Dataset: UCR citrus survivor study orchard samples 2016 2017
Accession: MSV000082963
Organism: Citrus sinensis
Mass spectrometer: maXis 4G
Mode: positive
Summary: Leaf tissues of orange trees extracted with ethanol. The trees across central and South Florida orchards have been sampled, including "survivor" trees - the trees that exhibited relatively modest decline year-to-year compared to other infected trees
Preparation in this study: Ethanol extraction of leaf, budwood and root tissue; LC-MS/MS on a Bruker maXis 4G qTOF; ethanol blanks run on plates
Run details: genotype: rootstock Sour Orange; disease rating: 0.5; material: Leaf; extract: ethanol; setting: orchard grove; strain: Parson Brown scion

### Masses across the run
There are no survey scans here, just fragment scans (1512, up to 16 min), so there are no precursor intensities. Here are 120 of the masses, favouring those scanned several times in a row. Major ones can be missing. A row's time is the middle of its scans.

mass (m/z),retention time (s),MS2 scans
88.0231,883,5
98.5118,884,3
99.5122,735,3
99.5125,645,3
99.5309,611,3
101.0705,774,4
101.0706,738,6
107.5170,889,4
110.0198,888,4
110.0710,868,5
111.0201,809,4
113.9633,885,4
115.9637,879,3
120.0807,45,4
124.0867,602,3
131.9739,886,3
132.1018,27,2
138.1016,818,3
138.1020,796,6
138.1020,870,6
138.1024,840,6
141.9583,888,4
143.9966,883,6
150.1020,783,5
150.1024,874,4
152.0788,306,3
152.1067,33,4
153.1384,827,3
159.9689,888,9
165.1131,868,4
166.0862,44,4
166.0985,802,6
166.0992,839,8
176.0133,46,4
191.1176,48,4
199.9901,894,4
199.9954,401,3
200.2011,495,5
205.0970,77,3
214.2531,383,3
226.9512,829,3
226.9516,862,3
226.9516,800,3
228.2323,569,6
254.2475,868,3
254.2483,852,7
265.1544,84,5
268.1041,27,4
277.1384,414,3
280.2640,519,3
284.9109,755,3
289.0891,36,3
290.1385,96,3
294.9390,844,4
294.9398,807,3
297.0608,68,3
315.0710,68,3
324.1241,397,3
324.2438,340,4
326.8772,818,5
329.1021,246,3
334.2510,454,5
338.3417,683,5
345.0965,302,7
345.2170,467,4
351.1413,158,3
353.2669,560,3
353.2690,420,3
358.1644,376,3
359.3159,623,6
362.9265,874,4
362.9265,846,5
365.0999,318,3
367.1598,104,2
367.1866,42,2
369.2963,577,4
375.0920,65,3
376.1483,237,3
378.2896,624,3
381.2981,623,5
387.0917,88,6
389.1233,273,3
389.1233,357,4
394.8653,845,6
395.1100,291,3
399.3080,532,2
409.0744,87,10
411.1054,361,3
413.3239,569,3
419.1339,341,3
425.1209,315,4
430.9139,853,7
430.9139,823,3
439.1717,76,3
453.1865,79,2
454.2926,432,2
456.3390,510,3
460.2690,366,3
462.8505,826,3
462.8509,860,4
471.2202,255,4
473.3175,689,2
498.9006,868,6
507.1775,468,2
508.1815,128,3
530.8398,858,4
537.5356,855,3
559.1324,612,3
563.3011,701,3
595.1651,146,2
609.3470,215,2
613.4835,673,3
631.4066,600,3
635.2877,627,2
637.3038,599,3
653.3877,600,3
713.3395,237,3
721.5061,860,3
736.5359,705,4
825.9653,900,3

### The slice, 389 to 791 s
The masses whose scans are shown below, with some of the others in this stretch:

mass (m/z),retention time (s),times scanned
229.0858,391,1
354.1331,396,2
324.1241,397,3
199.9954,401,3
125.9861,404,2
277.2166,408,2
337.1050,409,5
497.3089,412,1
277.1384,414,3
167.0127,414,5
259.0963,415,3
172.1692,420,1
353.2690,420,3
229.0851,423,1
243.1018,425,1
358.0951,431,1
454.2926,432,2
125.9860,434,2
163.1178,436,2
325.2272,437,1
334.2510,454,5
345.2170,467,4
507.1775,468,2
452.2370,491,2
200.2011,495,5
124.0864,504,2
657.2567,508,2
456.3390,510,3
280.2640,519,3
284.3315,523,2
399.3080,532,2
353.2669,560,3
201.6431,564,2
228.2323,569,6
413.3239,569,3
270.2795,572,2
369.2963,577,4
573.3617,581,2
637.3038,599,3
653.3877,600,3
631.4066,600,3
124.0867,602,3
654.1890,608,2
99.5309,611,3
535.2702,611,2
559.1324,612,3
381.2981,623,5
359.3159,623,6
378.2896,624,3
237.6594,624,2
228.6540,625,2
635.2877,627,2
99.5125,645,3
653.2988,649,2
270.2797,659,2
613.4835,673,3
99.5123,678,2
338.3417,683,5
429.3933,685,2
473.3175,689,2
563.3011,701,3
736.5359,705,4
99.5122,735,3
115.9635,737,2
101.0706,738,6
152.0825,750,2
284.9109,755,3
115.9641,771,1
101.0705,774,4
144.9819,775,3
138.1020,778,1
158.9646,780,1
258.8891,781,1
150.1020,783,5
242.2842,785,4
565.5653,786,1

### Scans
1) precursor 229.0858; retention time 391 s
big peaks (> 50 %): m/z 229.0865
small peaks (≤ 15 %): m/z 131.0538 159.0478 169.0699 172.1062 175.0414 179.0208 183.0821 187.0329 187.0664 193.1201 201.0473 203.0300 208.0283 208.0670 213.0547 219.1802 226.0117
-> Ion formula probably C14H13O3+.

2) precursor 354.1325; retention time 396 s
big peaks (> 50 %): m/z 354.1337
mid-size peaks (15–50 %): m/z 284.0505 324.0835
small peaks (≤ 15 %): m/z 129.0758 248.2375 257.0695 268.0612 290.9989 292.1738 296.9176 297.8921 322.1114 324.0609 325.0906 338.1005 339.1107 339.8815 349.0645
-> Ion formula probably C20H20NO5+.

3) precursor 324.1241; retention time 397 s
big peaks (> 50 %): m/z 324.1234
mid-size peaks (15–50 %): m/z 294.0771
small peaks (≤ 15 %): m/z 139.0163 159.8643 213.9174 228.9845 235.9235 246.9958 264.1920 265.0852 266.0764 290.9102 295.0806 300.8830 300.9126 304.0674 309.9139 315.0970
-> Ion formula probably C19H18NO4+.

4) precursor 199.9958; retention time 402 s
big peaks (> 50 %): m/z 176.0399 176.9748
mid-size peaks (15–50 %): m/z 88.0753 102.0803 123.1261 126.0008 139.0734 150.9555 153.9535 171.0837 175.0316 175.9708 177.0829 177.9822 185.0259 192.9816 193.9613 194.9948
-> Precursor loses C2H6O to 153.9535.

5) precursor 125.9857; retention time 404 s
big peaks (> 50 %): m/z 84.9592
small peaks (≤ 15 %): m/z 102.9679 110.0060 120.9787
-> Probably not a sample metabolite as such: calcium adduct ion, CaC3H4NO2+. This scan alone may not settle the call. Confidence 0.79.

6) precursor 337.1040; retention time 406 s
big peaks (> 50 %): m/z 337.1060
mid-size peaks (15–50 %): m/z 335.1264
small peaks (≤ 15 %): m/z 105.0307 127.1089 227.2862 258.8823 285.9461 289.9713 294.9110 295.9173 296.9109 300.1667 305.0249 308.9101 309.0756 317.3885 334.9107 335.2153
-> Ion formula probably C18H18NaO5+. Another ion of the same compound would help confirm this.

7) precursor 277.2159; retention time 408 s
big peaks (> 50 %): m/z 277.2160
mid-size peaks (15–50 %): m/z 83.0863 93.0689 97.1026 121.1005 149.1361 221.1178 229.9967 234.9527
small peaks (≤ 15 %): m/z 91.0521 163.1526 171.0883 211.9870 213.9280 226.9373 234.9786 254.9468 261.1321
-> Ion formula C18H29O2+; adduct and structure open. Much of the strong signal is not assigned to this ion.

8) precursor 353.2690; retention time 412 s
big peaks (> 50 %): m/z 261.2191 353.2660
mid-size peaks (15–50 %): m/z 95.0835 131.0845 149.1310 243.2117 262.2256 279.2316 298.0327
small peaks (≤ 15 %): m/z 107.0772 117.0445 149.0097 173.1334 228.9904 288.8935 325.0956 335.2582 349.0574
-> A weak lead: MG 18:3, C21H36O4, [M+H]+.

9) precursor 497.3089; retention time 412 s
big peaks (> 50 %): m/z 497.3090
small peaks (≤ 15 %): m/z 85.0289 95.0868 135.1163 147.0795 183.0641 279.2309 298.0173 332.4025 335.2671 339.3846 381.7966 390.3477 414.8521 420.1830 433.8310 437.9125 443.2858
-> Ion formula probably C27H45O8+. This scan alone may not settle the call.

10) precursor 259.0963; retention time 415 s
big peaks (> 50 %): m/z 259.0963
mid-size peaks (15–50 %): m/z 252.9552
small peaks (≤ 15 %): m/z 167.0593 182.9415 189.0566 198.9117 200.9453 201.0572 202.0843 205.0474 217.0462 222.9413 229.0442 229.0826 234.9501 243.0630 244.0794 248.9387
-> Ion formula probably C15H15O4+.

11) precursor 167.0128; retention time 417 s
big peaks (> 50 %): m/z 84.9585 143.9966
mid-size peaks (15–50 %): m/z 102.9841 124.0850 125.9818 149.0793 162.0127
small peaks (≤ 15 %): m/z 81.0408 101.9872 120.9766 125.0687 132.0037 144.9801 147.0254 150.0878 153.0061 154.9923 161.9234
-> Probably not a sample metabolite as such: manganese adduct ion, MnC6H10NO+. Confidence 0.63.

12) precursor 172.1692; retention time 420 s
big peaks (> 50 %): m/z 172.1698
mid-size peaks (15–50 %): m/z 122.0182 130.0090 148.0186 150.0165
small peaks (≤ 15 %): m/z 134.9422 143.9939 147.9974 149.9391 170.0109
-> Ion formula probably C10H22NO+. Much of the strong signal is not assigned to this ion.

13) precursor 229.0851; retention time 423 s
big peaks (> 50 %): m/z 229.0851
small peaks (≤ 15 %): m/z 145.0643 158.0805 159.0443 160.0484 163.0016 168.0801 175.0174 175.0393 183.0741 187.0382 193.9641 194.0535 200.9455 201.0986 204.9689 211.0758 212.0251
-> Ion formula C14H13O3+; adduct and structure open.

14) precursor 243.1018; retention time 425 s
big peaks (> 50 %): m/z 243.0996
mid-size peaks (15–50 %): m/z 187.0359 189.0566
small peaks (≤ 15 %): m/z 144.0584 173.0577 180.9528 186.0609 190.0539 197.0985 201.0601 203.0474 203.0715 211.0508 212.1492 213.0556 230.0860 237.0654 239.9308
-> Ion formula C15H15O3+; adduct and structure open. Much of the strong signal is not assigned to this ion.

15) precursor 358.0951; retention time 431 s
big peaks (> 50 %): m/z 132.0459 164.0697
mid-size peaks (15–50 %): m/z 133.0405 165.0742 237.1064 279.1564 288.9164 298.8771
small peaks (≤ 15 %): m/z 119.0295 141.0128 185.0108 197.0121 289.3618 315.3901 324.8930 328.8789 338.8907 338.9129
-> [M+H]+ of C18H16ClN3O3; best candidate, uncertain: COC(=O)Nc1ccccc1COc1ccn(-c2ccc(Cl)cc2)n1. Confidence 0.68.
Ranked candidates for C18H16ClN3O3 [M+H]+:
- COC(=O)Nc1ccccc1COc1ccn(-c2ccc(Cl)cc2)n1, p=0.68
- other, p=0.32
Peaks:
- m/z 164.0697 C9H10NO2+
- m/z 185.0108 C7H6ClN2O2+
- m/z 197.0121 C8H6ClN2O2+

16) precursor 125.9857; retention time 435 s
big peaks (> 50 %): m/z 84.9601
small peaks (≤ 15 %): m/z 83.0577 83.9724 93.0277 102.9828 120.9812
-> Probably not a sample metabolite as such: calcium adduct ion, CaC3H4NO2+. This scan alone may not settle the call. Confidence 0.83.

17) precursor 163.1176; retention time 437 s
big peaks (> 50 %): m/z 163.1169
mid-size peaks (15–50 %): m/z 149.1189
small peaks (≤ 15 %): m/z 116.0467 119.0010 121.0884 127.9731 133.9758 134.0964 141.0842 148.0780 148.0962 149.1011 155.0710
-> Unknown.

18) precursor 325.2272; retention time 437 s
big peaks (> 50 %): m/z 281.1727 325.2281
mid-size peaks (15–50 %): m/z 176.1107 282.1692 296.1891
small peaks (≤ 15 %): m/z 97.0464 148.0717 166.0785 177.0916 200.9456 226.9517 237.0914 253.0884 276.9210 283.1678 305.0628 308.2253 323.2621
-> Ion formula probably C21H29N2O+.

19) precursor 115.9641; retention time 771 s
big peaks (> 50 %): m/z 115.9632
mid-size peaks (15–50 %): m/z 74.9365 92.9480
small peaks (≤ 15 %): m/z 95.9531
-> Reads as inorganic or metal-containing ion. This scan alone may not settle the call. Confidence 0.78.

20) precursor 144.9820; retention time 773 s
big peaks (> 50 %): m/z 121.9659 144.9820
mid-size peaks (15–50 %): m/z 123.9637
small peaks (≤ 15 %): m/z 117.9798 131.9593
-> Reads as inorganic or metal-containing ion. Confidence 0.80.

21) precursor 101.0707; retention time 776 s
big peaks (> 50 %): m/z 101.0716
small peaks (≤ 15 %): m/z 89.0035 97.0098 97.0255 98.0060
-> Ion formula C4H9N2O+; adduct and structure open. This scan alone may not settle the call.

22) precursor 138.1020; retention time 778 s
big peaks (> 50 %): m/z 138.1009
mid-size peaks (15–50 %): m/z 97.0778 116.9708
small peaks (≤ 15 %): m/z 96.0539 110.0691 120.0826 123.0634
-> Ion formula probably C7H12N3+. This scan alone may not settle the call.

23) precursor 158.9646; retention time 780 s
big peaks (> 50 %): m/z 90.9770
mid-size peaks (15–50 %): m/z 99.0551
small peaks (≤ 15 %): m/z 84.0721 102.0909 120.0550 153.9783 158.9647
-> Reads as salt cluster ion. Confidence 0.97.

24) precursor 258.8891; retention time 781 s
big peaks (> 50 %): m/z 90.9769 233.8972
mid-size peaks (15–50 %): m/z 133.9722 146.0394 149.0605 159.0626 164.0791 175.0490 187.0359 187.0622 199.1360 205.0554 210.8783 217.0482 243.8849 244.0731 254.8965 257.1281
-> Probably not a sample metabolite as such: salt cluster ion, CH5O4Cl2Na3K+. This scan alone may not settle the call. Confidence 0.94.

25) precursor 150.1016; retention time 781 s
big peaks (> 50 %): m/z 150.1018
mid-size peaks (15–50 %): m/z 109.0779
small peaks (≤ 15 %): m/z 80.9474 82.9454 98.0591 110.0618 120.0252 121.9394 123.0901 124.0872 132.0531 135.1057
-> Ion formula probably C8H12N3+. This scan alone may not settle the call.

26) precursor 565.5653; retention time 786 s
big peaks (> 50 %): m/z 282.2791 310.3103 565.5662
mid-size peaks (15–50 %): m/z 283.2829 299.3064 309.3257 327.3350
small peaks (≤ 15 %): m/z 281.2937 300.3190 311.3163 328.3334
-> Likely N-[2-(hexadecanoylamino)ethyl]octadecanamide, CCCCCCCCCCCCCCCCCC(=O)NCCNC(=O)CCCCCCCCCCCCCCC or a close isomer (C36H72N2O2, [M+H]+). Confidence 0.72.
Peaks:
- m/z 281.2937 C18H37N2+
- m/z 282.2791 C18H36NO+
- m/z 299.3064 C18H39N2O+
- m/z 309.3257 C20H41N2+
- m/z 310.3103 C20H40NO+
- m/z 327.3350 C20H43N2O+
- m/z 565.5662 precursor

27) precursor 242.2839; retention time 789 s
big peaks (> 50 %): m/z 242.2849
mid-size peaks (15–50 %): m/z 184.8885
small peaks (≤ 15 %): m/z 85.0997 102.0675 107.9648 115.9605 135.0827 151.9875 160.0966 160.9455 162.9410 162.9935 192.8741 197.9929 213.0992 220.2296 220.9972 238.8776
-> Ion formula probably C16H36N+.

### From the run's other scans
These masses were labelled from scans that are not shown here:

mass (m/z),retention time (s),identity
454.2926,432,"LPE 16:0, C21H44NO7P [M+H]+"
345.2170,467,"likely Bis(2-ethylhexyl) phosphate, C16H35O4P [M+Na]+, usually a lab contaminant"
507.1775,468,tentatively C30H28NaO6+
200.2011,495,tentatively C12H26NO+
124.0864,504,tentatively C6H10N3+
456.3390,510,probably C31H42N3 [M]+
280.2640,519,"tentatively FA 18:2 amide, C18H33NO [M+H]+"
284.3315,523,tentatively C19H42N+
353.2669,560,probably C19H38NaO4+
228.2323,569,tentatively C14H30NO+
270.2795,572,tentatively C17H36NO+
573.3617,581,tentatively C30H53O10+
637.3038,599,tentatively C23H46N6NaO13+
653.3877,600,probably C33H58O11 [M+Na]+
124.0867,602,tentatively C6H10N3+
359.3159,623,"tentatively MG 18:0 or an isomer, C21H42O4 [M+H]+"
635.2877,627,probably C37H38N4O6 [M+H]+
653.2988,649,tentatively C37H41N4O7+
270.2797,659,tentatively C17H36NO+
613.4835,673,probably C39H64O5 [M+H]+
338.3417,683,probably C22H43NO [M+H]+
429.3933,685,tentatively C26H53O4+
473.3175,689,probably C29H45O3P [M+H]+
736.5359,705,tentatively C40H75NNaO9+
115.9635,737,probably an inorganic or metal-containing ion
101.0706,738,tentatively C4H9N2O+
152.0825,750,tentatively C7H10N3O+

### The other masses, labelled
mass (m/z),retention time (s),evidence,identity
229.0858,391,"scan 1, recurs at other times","tentatively C14H13O3+ (perhaps background, or a peak's tail)"
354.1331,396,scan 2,tentatively C20H20NO5+
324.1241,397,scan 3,tentatively C19H18NO4+
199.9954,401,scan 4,not assigned
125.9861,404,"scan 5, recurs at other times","probably a calcium adduct ion (perhaps background, or a peak's tail)"
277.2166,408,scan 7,probably C18H29O2+ (the spectrum may be mixed)
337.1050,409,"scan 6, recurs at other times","tentatively C18H18NaO5+ (perhaps background, or a peak's tail)"
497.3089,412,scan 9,tentatively C27H45O8+
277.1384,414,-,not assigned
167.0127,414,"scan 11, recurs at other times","probably a manganese adduct ion (perhaps background, or a peak's tail)"
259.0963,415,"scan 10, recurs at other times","tentatively C15H15O4+ (perhaps background, or a peak's tail)"
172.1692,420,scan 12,tentatively C10H22NO+ (the spectrum may be mixed)
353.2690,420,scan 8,"tentatively MG 18:3, C21H36O4 [M+H]+"
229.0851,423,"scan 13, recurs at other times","probably C14H13O3+ (perhaps background, or a peak's tail)"
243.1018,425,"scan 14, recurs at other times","probably C15H15O3+ (the spectrum may be mixed) (perhaps background, or a peak's tail)"
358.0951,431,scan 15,"tentatively COC(=O)Nc1ccccc1COc1ccn(-c2ccc(Cl)cc2)n1, C18H16ClN3O3 [M+H]+"
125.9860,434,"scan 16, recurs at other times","probably a calcium adduct ion (perhaps background, or a peak's tail)"
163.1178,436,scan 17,not assigned
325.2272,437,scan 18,tentatively C21H29N2O+
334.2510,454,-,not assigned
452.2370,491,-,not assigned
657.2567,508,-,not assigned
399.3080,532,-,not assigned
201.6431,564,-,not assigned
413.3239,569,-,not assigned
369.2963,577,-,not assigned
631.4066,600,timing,probably [M+H]+ of the molecule that gives 653.3877 (C33H58O11)
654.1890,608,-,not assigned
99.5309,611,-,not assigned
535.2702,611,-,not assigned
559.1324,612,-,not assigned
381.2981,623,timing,probably [M+Na]+ of the molecule that gives 359.3159 (tentatively MG 18:0 or an isomer)
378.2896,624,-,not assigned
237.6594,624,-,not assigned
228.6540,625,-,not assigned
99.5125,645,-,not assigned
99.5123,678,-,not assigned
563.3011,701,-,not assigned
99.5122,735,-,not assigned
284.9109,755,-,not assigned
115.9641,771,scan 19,probably an inorganic or metal-containing ion
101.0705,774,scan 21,probably C4H9N2O+
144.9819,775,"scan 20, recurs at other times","probably an inorganic or metal-containing ion (perhaps background, or a peak's tail)"
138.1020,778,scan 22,tentatively C7H12N3+
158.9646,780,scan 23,probably a salt cluster ion
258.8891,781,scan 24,probably a salt cluster ion
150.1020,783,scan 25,tentatively C8H12N3+
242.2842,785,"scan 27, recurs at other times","tentatively C16H36N+ (perhaps background, or a peak's tail)"
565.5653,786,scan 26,"likely N-[2-(hexadecanoylamino)ethyl]octadecanamide or an isomer, C36H72N2O2 [M+H]+, usually a lab contaminant"

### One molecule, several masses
- At 600 s, 2 masses probably come from one molecule, C33H58O11: 653.3877 [M+Na]+ and 631.4066 [M+H]+.
- At 623 s, 2 masses probably come from one molecule, tentatively MG 18:0 or an isomer (C21H42O4): 359.3159 [M+H]+ and 381.2981 [M+Na]+.